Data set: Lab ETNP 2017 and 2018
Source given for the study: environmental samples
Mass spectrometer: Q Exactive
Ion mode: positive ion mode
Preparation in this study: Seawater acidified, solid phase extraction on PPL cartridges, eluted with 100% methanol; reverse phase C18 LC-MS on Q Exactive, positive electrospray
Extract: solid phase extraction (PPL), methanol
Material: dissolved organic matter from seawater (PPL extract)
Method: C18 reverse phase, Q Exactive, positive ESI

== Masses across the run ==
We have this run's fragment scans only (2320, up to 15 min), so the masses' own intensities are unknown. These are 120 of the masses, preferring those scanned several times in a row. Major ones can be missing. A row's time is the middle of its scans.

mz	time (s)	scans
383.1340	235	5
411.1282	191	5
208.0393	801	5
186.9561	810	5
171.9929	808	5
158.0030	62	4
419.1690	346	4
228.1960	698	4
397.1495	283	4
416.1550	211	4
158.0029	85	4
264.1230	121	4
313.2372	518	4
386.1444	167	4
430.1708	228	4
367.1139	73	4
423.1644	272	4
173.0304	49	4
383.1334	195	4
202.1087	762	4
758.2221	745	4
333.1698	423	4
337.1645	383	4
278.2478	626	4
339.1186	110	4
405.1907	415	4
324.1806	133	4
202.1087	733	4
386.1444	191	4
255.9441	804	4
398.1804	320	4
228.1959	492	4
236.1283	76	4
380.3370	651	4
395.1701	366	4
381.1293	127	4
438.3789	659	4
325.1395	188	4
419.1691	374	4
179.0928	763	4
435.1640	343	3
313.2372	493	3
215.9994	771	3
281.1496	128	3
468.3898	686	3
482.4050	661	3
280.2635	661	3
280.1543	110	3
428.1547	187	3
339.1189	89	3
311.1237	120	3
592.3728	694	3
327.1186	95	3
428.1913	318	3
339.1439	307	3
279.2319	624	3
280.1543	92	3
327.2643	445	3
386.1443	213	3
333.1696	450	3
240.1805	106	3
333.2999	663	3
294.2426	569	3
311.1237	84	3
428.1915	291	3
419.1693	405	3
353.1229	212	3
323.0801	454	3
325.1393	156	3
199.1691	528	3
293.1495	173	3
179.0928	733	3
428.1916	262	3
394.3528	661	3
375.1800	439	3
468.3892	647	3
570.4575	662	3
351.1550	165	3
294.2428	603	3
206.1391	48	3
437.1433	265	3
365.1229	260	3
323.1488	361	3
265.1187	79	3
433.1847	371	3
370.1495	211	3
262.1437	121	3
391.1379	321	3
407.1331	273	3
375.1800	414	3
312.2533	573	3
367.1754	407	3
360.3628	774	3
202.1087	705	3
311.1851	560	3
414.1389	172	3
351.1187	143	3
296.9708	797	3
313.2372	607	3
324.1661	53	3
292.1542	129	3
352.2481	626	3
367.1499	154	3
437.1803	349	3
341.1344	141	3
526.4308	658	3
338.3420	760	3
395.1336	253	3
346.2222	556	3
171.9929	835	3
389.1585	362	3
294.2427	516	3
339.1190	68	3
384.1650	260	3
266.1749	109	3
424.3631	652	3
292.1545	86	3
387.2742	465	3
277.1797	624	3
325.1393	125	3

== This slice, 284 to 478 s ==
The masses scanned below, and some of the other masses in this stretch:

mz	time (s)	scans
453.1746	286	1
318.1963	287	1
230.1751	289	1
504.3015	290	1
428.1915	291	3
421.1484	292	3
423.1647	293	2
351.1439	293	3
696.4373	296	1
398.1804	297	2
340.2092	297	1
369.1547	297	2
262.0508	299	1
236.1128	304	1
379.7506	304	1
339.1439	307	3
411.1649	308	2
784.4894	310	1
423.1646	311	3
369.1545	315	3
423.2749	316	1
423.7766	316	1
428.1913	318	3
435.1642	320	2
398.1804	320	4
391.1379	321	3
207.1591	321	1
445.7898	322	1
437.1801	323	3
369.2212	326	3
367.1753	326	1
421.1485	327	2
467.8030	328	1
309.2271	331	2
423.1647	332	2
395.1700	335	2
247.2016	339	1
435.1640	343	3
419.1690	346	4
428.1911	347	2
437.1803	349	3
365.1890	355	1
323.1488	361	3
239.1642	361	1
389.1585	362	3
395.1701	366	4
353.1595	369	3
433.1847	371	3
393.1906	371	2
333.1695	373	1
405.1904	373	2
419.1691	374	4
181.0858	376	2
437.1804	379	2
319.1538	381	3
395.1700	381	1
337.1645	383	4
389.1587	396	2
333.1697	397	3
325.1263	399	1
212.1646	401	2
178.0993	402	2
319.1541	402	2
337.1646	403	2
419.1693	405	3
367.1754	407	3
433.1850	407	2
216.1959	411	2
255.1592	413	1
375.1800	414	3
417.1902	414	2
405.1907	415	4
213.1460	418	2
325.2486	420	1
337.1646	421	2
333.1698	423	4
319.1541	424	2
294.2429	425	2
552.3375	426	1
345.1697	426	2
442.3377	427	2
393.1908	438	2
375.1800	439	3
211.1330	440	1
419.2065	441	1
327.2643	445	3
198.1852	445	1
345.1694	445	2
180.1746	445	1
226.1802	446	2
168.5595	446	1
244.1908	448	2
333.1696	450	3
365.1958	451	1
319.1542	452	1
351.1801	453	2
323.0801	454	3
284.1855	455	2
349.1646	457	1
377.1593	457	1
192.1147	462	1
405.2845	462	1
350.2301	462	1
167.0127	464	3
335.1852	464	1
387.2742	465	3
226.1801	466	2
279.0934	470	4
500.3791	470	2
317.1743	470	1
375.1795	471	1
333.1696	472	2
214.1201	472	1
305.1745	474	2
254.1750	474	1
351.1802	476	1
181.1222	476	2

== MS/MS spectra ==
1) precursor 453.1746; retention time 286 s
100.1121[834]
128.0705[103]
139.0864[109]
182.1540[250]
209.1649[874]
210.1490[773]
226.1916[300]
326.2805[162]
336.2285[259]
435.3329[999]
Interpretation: Tentative composition C22H29O10+. A better scan would help confirm this. Much of the strong signal is not assigned to this ion.

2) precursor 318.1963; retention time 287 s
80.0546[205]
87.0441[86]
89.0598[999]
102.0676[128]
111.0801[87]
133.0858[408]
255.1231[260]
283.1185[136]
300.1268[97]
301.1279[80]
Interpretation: Low-mass fragments fit 111.0801 C7H11O+, 89.0598 C4H9O2+, 87.0441 C4H7O2+.

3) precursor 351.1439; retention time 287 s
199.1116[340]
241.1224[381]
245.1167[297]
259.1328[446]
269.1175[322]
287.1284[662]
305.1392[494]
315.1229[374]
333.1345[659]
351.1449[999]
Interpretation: Ion C18H23O7+, likely [M+H]+ of C18H22O7; structure open.
Annotated peaks: 199.1116 = C14H15O+ | 241.1224 = C16H17O2+ | 245.1167 = C15H17O3+ | 259.1328 = C16H19O3+ | 269.1175 = C17H17O3+ | 287.1284 = C17H19O4+ | 305.1392 = C17H21O5+ | 315.1229 = C18H19O5+ | 351.1449 = precursor

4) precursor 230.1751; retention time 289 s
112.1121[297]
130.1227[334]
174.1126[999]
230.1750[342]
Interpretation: [M+H]+ of C12H23NO3, probably Icaridin, CCC(C)OC(=O)N1CCCCC1CCO. Likely class: Piperidines.
Annotated peaks: 112.1121 = C7H14N+ | 130.1227 = C7H16NO+ (*N1CCCCC1CCO) | 174.1126 = C8H16NO3+ (*OC(=O)N1CCCCC1CCO) | 230.1750 = precursor
Candidates for C12H23NO3 [M+H]+, with the chance of each: Icaridin, CCC(C)OC(=O)N1CCCCC1CCO (0.81) | something else (0.19)

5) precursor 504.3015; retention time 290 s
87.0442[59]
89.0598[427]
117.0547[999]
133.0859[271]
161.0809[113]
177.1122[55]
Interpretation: [M+NH4]+ of C21H42O12, probably COC(=O)COCCOCCOCCOCCOCCOCCOCCOCCOCCO. Likely class: Carboxylic acids and derivatives.
Annotated peaks: 87.0442 = C4H7O2+ | 89.0598 = C4H9O2+ (*CCOCCO) | 117.0547 = C5H9O3+ | 133.0859 = C6H13O3+ (*CCOCCOCCO) | 161.0809 = C7H13O4+ | 177.1122 = C8H17O4+ (*CCOCCOCCOCCO)
Candidates for C21H42O12 [M+NH4]+, with the chance of each: COC(=O)COCCOCCOCCOCCOCCOCCOCCOCCOCCO (0.77) | something else (0.23)

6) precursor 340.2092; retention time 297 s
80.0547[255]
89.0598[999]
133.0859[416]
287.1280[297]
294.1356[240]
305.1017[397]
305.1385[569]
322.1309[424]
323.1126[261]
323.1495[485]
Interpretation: Low-mass fragments fit 133.0859 C6H13O3+, 89.0598 C4H9O2+.

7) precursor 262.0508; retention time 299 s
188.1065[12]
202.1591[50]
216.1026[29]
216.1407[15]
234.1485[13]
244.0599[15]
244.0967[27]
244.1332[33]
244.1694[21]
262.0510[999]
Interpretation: No confident match or formula.

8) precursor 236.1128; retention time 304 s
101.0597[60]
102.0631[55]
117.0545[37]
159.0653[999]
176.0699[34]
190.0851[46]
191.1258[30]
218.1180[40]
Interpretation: Likely triacetin, CC(=O)OCC(COC(C)=O)OC(C)=O or a close isomer (C9H14O6, [M+NH4]+).
Annotated peaks: 101.0597 = C5H9O2+ | 159.0653 = C7H11O4+
Candidates for C9H14O6 [M+NH4]+, with the chance of each: triacetin, CC(=O)OCC(COC(C)=O)OC(C)=O (0.40) | 1,1-diacetyloxypropan-2-yl acetate, CC(=O)OC(C)C(OC(C)=O)OC(C)=O (0.04) | something else (0.56)

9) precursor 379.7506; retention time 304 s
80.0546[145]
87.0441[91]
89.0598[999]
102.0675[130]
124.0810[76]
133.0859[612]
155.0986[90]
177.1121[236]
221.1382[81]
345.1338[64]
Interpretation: Low-mass fragments fit 133.0859 C6H13O3+, 89.0598 C4H9O2+, 87.0441 C4H7O2+.

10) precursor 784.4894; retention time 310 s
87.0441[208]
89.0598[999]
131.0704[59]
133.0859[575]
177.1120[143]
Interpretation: [M+NH4]+ of C34H70O18, probably HO-PEG17-OH, OCCOCCOCCOCCOCCOCCOCCOCCOCCOCCOCCOCCOCCOCCOCCOCCOCCO. Likely class: Organooxygen compounds.
Annotated peaks: 87.0441 = C4H7O2+ | 89.0598 = C4H9O2+ (*CCOCCO) | 131.0704 = C6H11O3+ | 133.0859 = C6H13O3+ (*CCOCCOCCO) | 177.1120 = C8H17O4+ (*CCOCCOCCOCCO)
Candidates for C34H70O18 [M+NH4]+, with the chance of each: HO-PEG17-OH, OCCOCCOCCOCCOCCOCCOCCOCCOCCOCCOCCOCCOCCOCCOCCOCCOCCO (0.87) | something else (0.13)

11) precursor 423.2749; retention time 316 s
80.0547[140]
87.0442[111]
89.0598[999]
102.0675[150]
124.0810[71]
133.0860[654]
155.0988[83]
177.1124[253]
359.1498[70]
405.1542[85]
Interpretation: Low-mass fragments fit 133.0860 C6H13O3+, 89.0598 C4H9O2+, 87.0442 C4H7O2+. Candidate ion formulas, none certain: C24H39O6+ 0.10.

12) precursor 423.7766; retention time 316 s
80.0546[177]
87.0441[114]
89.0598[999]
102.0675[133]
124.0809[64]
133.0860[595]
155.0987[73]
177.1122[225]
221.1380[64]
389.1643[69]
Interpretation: Low-mass fragments fit 133.0860 C6H13O3+, 89.0598 C4H9O2+, 87.0441 C4H7O2+.

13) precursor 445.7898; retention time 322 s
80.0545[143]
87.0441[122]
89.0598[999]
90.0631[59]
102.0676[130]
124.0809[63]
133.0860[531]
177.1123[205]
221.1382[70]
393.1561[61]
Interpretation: Low-mass fragments fit 133.0860 C6H13O3+, 89.0598 C4H9O2+, 87.0441 C4H7O2+.

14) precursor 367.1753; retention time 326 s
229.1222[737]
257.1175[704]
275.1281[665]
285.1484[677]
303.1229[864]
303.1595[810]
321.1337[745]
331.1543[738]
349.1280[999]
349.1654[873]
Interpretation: Ion C19H27O7+, likely [M+H]+ of C19H26O7; structure open.
Annotated peaks: 229.1222 = C15H17O2+ | 257.1175 = C16H17O3+ | 275.1281 = C16H19O4+ | 285.1484 = C18H21O3+ | 303.1229 = C17H19O5+ | 303.1595 = C18H23O4+ | 321.1337 = C17H21O6+ | 331.1543 = C19H23O5+ | 349.1654 = C19H25O6+

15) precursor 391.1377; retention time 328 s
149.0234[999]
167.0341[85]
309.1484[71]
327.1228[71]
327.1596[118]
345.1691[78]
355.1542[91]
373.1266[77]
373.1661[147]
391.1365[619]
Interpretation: Tentative composition C20H23O8+. Another ion of the same compound would help confirm this.
Annotated peaks: 149.0234 = C8H5O3+ | 167.0341 = C8H7O4+ | 327.1228 = C19H19O5+ | 391.1365 = precursor

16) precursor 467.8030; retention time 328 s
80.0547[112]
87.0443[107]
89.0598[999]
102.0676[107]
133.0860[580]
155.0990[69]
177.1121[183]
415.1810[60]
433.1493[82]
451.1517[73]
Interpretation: Low-mass fragments fit 133.0860 C6H13O3+, 89.0598 C4H9O2+, 87.0443 C4H7O2+.

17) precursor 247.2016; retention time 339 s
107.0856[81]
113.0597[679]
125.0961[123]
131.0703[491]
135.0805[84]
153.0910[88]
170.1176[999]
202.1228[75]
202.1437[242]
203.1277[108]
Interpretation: Tentative composition C12H27N2O3+. Another ion of the same compound would help confirm this.
Annotated peaks: 107.0856 = C8H11+ | 113.0597 = C6H9O2+ | 125.0961 = C8H13O+ | 131.0703 = C6H11O3+ | 135.0805 = C9H11O+ | 170.1176 = C9H16NO2+ | 202.1437 = C10H20NO3+

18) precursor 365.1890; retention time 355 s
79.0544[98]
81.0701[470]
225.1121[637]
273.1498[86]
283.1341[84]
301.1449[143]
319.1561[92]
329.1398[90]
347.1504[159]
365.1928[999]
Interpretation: Probably not a sample metabolite as such: calcium adduct ion, CaC13H33N4O3S+.

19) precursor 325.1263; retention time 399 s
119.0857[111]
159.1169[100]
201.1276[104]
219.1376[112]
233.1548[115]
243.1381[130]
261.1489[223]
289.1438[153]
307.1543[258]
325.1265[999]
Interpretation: Low-mass fragments fit 159.1169 C12H15+, 119.0857 C9H11+.

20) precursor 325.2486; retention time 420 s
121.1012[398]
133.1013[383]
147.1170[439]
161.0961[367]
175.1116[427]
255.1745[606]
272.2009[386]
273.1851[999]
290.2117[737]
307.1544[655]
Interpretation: Ion C18H33N2O3+, likely [M+H]+ of C18H32N2O3; structure open. A better scan would help confirm this.
Annotated peaks: 121.1012 = C9H13+ | 133.1013 = C10H13+ | 147.1170 = C11H15+ | 161.0961 = C11H13O+ | 175.1116 = C12H15O+ | 272.2009 = C18H26NO+ | 290.2117 = C18H28NO2+

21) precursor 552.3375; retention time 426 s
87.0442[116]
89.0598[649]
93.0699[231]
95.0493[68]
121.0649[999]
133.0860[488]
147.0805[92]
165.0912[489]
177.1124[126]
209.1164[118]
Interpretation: [M+NH4]+ of C26H46O11, probably OCCOCCOCCOCCOCCOCCOCCOCCOCCOCCOc1ccccc1.
Annotated peaks: 87.0442 = C4H7O2+ | 89.0598 = C4H9O2+ (*CCOCCO) | 93.0699 = C7H9+ | 95.0493 = C6H7O+ (*Oc1ccccc1) | 121.0649 = C8H9O+ (*CCOc1ccccc1) | 133.0860 = C6H13O3+ (*CCOCCOCCO) | 147.0805 = C10H11O+ | 165.0912 = C10H13O2+ (*CCOCCOc1ccccc1) | 177.1124 = C8H17O4+ (*CCOCCOCCOCCO) | 209.1164 = C12H17O3+ (*CCOCCOCCOc1ccccc1)
Candidates for C26H46O11 [M+NH4]+, with the chance of each: OCCOCCOCCOCCOCCOCCOCCOCCOCCOCCOc1ccccc1 (0.74) | something else (0.26)

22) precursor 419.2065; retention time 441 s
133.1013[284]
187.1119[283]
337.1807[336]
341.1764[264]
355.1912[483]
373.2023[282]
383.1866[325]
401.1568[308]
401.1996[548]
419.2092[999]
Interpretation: The ion is C23H31O7+.
Annotated peaks: 133.1013 = C10H13+ | 187.1119 = C13H15O+ | 337.1807 = C22H25O3+ | 355.1912 = C22H27O4+ | 419.2092 = precursor

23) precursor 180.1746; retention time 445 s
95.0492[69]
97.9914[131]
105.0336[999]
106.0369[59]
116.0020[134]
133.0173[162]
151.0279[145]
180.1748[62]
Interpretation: The ion is C12H22N+. A better scan would help confirm this. Much of the strong signal is not assigned to this ion.

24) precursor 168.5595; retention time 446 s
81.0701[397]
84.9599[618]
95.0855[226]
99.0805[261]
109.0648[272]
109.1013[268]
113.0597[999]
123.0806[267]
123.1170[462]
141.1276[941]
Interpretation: Likely inorganic or metal-containing ion. A better scan would help confirm this.

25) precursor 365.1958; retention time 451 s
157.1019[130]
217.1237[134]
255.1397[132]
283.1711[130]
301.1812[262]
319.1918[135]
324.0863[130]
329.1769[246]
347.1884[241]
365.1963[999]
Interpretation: The ion is C20H29O6+. A better scan would help confirm this.

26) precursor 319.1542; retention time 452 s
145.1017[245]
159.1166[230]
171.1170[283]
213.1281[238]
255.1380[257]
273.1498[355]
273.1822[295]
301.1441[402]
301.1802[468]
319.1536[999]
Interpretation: The ion is C18H23O5+.
Annotated peaks: 145.1017 = C11H13+ | 159.1166 = C12H15+ | 171.1170 = C13H15+ | 213.1281 = C15H17O+ | 255.1380 = C17H19O2+ | 301.1441 = C18H21O4+ | 319.1536 = precursor

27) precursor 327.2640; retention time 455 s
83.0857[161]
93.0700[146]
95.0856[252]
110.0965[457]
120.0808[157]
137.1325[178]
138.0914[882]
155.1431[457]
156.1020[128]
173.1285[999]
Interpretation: Tentative composition C18H35N2O3+.
Annotated peaks: 83.0857 = C6H11+ | 93.0700 = C7H9+ | 95.0856 = C7H11+ | 110.0965 = C7H12N+ | 120.0808 = C8H10N+ | 137.1325 = C10H17+ | 138.0914 = C8H12NO+ | 155.1431 = C10H19O+ | 156.1020 = C8H14NO2+ | 173.1285 = C8H17N2O2+

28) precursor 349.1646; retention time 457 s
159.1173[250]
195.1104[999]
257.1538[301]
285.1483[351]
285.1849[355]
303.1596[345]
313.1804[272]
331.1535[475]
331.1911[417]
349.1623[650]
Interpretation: Ion C19H25O6+, likely [M+H]+ of C19H24O6; structure open.
Annotated peaks: 159.1173 = C12H15+ | 257.1538 = C17H21O2+ | 285.1483 = C18H21O3+ | 303.1596 = C18H23O4+ | 331.1535 = C19H23O5+ | 349.1623 = precursor
Candidates for C19H24O6 [M+H]+, with the chance of each: CC(CO)C1OC(=O)C=C2C3(C)CCCC4(C)C(=O)OC(C43)C3OC213 (0.15) | Eurycomalactone, CC1=CC(=O)C(O)C2(C)C1CC(=O)C1(C)C3C(=O)OC(C3C)C(O)C12 (0.13) | Nagilactone A, CC(C)c1oc(=O)cc2c1C(O)C1OC(=O)C3(C)CCC(O)C2(C)C13 (0.04) | Gibberellin A60, C=C1CC23CC1(O)CCC2C12OC(=O)C(C)(CCC1O)C2C3C(=O)O (0.03) | something else (0.65)

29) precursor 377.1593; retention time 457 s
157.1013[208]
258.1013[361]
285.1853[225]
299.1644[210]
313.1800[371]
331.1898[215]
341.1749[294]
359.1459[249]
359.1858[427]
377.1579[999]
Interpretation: Ion C20H25O7+, likely [M+H]+ of C20H24O7; structure open.
Annotated peaks: 157.1013 = C12H13+ | 299.1644 = C19H23O3+ | 377.1579 = precursor

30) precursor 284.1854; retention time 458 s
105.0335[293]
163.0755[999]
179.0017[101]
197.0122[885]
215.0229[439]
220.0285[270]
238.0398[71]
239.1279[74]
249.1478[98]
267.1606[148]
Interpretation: Ion C15H26NO4+, likely [M+NH4]+ of C15H22O4; structure open. Much of the strong signal is not assigned to this ion.

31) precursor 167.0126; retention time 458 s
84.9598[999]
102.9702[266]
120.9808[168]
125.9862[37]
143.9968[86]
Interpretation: Likely inorganic or metal-containing ion.

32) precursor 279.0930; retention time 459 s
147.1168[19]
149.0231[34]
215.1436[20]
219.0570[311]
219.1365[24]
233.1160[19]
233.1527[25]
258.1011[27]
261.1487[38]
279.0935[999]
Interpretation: Tentative composition C18H16OP+. A better scan would help confirm this.

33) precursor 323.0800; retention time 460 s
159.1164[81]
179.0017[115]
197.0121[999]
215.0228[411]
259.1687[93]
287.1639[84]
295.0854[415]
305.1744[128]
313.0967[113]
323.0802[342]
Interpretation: Likely metal adduct ion. A better scan would help confirm this.

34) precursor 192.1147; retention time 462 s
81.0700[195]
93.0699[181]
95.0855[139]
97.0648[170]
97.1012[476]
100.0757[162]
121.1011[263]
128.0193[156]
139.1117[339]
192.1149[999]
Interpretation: Ion C9H19ClNO+, likely [M+H]+ of C9H18ClNO; structure open.
Annotated peaks: 81.0700 = C6H9+ | 93.0699 = C7H9+ | 95.0855 = C7H11+ | 97.0648 = C6H9O+ | 97.1012 = C7H13+ | 100.0757 = C5H10NO+ | 192.1149 = precursor
Candidates for C9H18ClNO [M+H]+, with the chance of each: 9-chlorononanamide, NC(=O)CCCCCCCCCl (0.44) | something else (0.56)

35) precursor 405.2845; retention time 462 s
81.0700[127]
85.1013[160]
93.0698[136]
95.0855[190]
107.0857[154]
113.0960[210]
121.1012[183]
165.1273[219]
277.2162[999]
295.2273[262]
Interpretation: Tentatively the lipid MG 18:1;O3 (C21H40O7, [M+H]+).
Annotated peaks: 81.0700 = C6H9+ | 85.1013 = C6H13+ | 93.0698 = C7H9+ | 95.0855 = C7H11+ | 107.0857 = C8H11+ | 113.0960 = C7H13O+ | 121.1012 = C9H13+ | 165.1273 = C11H17O+ | 277.2162 = C18H29O2+ | 295.2273 = C18H31O3+

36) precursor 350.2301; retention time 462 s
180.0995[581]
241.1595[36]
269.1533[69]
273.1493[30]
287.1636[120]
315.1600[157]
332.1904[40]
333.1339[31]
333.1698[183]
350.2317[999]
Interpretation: Tentatively the lipid FA 16:1;O amide of glycine (C18H33NO4, [M+Na]+). Another ion of the same compound would help confirm this.
Annotated peaks: 180.0995 = C8H15NNaO2+ | 241.1595 = C17H21O+ | 350.2317 = precursor

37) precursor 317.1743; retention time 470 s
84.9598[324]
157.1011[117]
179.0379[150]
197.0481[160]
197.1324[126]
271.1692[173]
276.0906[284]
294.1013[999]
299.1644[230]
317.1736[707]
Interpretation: The ion is C19H25O4+. A better scan would help confirm this. Much of the strong signal is not assigned to this ion.

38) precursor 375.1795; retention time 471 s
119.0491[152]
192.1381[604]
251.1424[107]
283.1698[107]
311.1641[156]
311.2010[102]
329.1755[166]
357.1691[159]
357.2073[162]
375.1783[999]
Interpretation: Tentative composition C21H27O6+.
Annotated peaks: 119.0491 = C8H7O+ | 251.1424 = C18H19O+ | 283.1698 = C19H23O2+ | 311.1641 = C20H23O3+ | 329.1755 = C20H25O4+ | 357.1691 = C21H25O5+ | 375.1783 = precursor

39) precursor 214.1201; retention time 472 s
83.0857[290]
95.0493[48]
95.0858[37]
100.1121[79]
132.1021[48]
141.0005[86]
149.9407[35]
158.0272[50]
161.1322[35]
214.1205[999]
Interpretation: [M+Na]+ of C12H17NO, probably DEET, CCN(CC)C(=O)c1cccc(C)c1. Likely class: Benzene and substituted derivatives. Another ion of the same compound would help confirm this.
Annotated peaks: 83.0857 = C6H11+ | 95.0493 = C6H7O+ | 95.0858 = C7H11+ | 100.1121 = C6H14N+ | 161.1322 = C12H17+ | 214.1205 = precursor

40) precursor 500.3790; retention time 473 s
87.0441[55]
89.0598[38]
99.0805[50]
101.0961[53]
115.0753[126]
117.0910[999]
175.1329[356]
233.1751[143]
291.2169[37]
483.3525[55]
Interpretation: [M+NH4]+ of C24H50O9, probably PPG (8), CC(O)COC(C)COC(C)COC(C)COC(C)COC(C)COC(C)COC(C)CO. Likely class: Organooxygen compounds.
Annotated peaks: 87.0441 = C4H7O2+ | 99.0805 = C6H11O+ | 101.0961 = C6H13O+ | 115.0753 = C6H11O2+ | 117.0910 = C6H13O2+ | 175.1329 = C9H19O3+ | 233.1751 = C12H25O4+ | 483.3525 = C24H51O9+
Candidates for C24H50O9 [M+NH4]+, with the chance of each: PPG (8), CC(O)COC(C)COC(C)COC(C)COC(C)COC(C)COC(C)COC(C)CO (0.76) | OCCCOCCCOCCCOCCCOCCCOCCCOCCCOCCCO (0.05) | CC(O)COC(C)COC(C)COC(C)COCC(C)OCC(C)OCC(C)OCC(C)O (0.04) | something else (0.15)

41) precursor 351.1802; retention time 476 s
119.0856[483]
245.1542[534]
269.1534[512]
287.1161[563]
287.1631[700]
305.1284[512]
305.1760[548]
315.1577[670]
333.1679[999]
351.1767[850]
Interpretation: Ion C19H27O6+, likely [M+H]+ of C19H26O6; structure open.
Annotated peaks: 119.0856 = C9H11+ | 245.1542 = C16H21O2+ | 269.1534 = C18H21O2+ | 351.1767 = precursor

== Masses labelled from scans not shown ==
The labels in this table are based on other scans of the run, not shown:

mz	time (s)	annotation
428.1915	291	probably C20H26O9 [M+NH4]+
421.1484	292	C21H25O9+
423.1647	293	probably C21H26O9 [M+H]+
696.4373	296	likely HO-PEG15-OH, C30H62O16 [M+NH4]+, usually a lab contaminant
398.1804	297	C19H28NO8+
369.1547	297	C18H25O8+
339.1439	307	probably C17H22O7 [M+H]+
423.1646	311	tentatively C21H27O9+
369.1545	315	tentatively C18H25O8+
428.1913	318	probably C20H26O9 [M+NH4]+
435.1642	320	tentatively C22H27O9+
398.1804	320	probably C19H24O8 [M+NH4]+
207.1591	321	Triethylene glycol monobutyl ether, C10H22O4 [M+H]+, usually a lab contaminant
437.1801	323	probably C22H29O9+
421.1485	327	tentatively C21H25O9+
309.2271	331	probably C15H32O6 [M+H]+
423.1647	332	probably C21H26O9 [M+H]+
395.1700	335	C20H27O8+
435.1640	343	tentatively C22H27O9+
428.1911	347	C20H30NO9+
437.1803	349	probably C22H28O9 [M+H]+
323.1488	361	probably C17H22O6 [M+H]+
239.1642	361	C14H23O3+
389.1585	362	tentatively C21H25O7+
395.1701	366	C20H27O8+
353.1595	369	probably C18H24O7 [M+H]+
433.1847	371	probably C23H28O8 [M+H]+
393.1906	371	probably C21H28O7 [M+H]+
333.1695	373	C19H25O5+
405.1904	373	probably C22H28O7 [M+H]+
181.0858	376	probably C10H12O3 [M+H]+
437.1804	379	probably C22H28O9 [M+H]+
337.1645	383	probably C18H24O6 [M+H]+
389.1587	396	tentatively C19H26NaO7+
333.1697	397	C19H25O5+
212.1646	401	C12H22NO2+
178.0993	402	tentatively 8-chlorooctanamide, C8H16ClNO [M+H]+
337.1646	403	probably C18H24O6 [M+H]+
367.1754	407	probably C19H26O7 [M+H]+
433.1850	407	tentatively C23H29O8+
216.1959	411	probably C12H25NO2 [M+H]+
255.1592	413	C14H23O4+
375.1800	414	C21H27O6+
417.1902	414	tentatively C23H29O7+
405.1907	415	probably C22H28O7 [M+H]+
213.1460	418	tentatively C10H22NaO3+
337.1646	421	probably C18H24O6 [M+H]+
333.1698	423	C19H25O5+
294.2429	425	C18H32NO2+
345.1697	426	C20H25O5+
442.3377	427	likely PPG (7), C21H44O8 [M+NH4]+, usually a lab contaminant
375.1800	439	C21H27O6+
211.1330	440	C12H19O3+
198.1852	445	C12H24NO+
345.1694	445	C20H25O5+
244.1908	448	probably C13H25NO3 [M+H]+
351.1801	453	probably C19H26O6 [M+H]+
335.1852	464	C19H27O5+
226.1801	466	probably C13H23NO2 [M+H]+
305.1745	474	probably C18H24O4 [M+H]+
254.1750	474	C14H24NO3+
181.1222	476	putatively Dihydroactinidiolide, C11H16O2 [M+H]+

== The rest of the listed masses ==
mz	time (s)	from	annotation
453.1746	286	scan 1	tentatively C22H29O10+ (the spectrum may be mixed)
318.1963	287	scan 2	unassigned
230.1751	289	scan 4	likely Icaridin, C12H23NO3 [M+H]+
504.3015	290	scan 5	likely COC(=O)COCCOCCOCCOCCOCCOCCOCCOCCOCCO, C21H42O12 [M+NH4]+, usually a lab contaminant
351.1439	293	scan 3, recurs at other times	probably C18H22O7 [M+H]+ (perhaps background, or a peak's tail)
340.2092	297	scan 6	unassigned
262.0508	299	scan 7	unassigned
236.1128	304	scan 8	likely triacetin or an isomer, C9H14O6 [M+NH4]+
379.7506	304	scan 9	unassigned
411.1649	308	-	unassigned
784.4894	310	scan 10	likely HO-PEG17-OH, C34H70O18 [M+NH4]+, usually a lab contaminant
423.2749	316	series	likely an ethoxylated polymer, one of a series with steps of C2H4O
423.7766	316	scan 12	unassigned
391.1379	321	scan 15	tentatively C20H23O8+
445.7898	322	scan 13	unassigned
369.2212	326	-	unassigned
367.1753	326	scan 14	probably C19H26O7 [M+H]+
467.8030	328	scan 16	unassigned
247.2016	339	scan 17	tentatively C12H27N2O3+
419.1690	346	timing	probably [M+H-H2O]+ of the molecule that gives 437.1803 (C22H28O9)
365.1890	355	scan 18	probably a calcium adduct ion
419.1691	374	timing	probably [M+H-H2O]+ of the molecule that gives 437.1804 (C22H28O9)
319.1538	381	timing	probably [M+H-H2O]+ of the molecule that gives 337.1645 (C18H24O6)
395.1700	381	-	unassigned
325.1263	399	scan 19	unassigned
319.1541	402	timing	probably [M+H-H2O]+ of the molecule that gives 337.1646 (C18H24O6)
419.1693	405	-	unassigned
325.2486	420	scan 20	probably C18H32N2O3 [M+H]+
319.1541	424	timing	probably [M+H-H2O]+ of the molecule that gives 337.1646 (C18H24O6)
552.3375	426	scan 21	likely OCCOCCOCCOCCOCCOCCOCCOCCOCCOCCOc1ccccc1, C26H46O11 [M+NH4]+, usually a lab contaminant
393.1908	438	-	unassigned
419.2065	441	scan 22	C23H31O7+
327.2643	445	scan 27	tentatively C18H35N2O3+
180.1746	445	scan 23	probably C12H22N+ (the spectrum may be mixed)
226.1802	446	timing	probably [M+H-H2O]+ of the molecule that gives 244.1908 (C13H25NO3)
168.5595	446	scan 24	probably an inorganic or metal-containing ion
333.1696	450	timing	probably [M+H-H2O]+ of the molecule that gives 351.1801 (C19H26O6)
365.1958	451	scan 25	probably C20H29O6+
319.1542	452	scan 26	C18H23O5+
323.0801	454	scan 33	probably a metal adduct ion
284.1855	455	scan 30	probably C15H22O4 [M+NH4]+ (the spectrum may be mixed)
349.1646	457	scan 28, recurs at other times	probably C19H24O6 [M+H]+ (perhaps background, or a peak's tail)
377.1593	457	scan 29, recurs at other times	probably C20H24O7 [M+H]+ (perhaps background, or a peak's tail)
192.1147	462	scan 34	probably C9H18ClNO [M+H]+
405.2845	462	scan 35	tentatively MG 18:1;O3, C21H40O7 [M+H]+
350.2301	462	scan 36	tentatively FA 16:1;O amide of glycine, C18H33NO4 [M+Na]+
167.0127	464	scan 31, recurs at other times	probably an inorganic or metal-containing ion (perhaps background, or a peak's tail)
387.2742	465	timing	probably [M+H-H2O]+ of the molecule that gives 405.2845 (tentatively MG 18:1;O3)
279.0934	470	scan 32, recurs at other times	tentatively C18H16OP+ (perhaps background, or a peak's tail)
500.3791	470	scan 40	likely PPG (8), C24H50O9 [M+NH4]+, usually a lab contaminant
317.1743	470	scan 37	probably C19H25O4+ (the spectrum may be mixed)
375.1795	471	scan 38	tentatively C21H27O6+
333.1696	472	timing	probably [M+H-H2O]+ of the molecule that gives 351.1802 (C19H26O6)
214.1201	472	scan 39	likely DEET, C12H17NO [M+Na]+
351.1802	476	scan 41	probably C19H26O6 [M+H]+

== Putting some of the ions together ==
- At 349 s, 2 masses probably come from one molecule, C22H28O9: 437.1803 [M+H]+ and 419.1690 [M+H-H2O]+.
- At 379 s, 2 masses probably come from one molecule, C22H28O9: 437.1804 [M+H]+ and 419.1691 [M+H-H2O]+.
- At 383 s, 2 masses probably come from one molecule, C18H24O6: 337.1645 [M+H]+ and 319.1538 [M+H-H2O]+.
- At 403 s, 2 masses probably come from one molecule, C18H24O6: 337.1646 [M+H]+ and 319.1541 [M+H-H2O]+.
- At 421 s, 2 masses probably come from one molecule, C18H24O6: 337.1646 [M+H]+ and 319.1541 [M+H-H2O]+.
- At 448 s, 2 masses probably come from one molecule, C13H25NO3: 244.1908 [M+H]+ and 226.1802 [M+H-H2O]+.
- At 453 s, 2 masses probably come from one molecule, C19H26O6: 351.1801 [M+H]+ and 333.1696 [M+H-H2O]+.
- At 462 s, 2 masses probably come from one molecule, tentatively MG 18:1;O3 (C21H40O7): 405.2845 [M+H]+ and 387.2742 [M+H-H2O]+.
- At 476 s, 2 masses probably come from one molecule, C19H26O6: 351.1802 [M+H]+ and 333.1696 [M+H-H2O]+.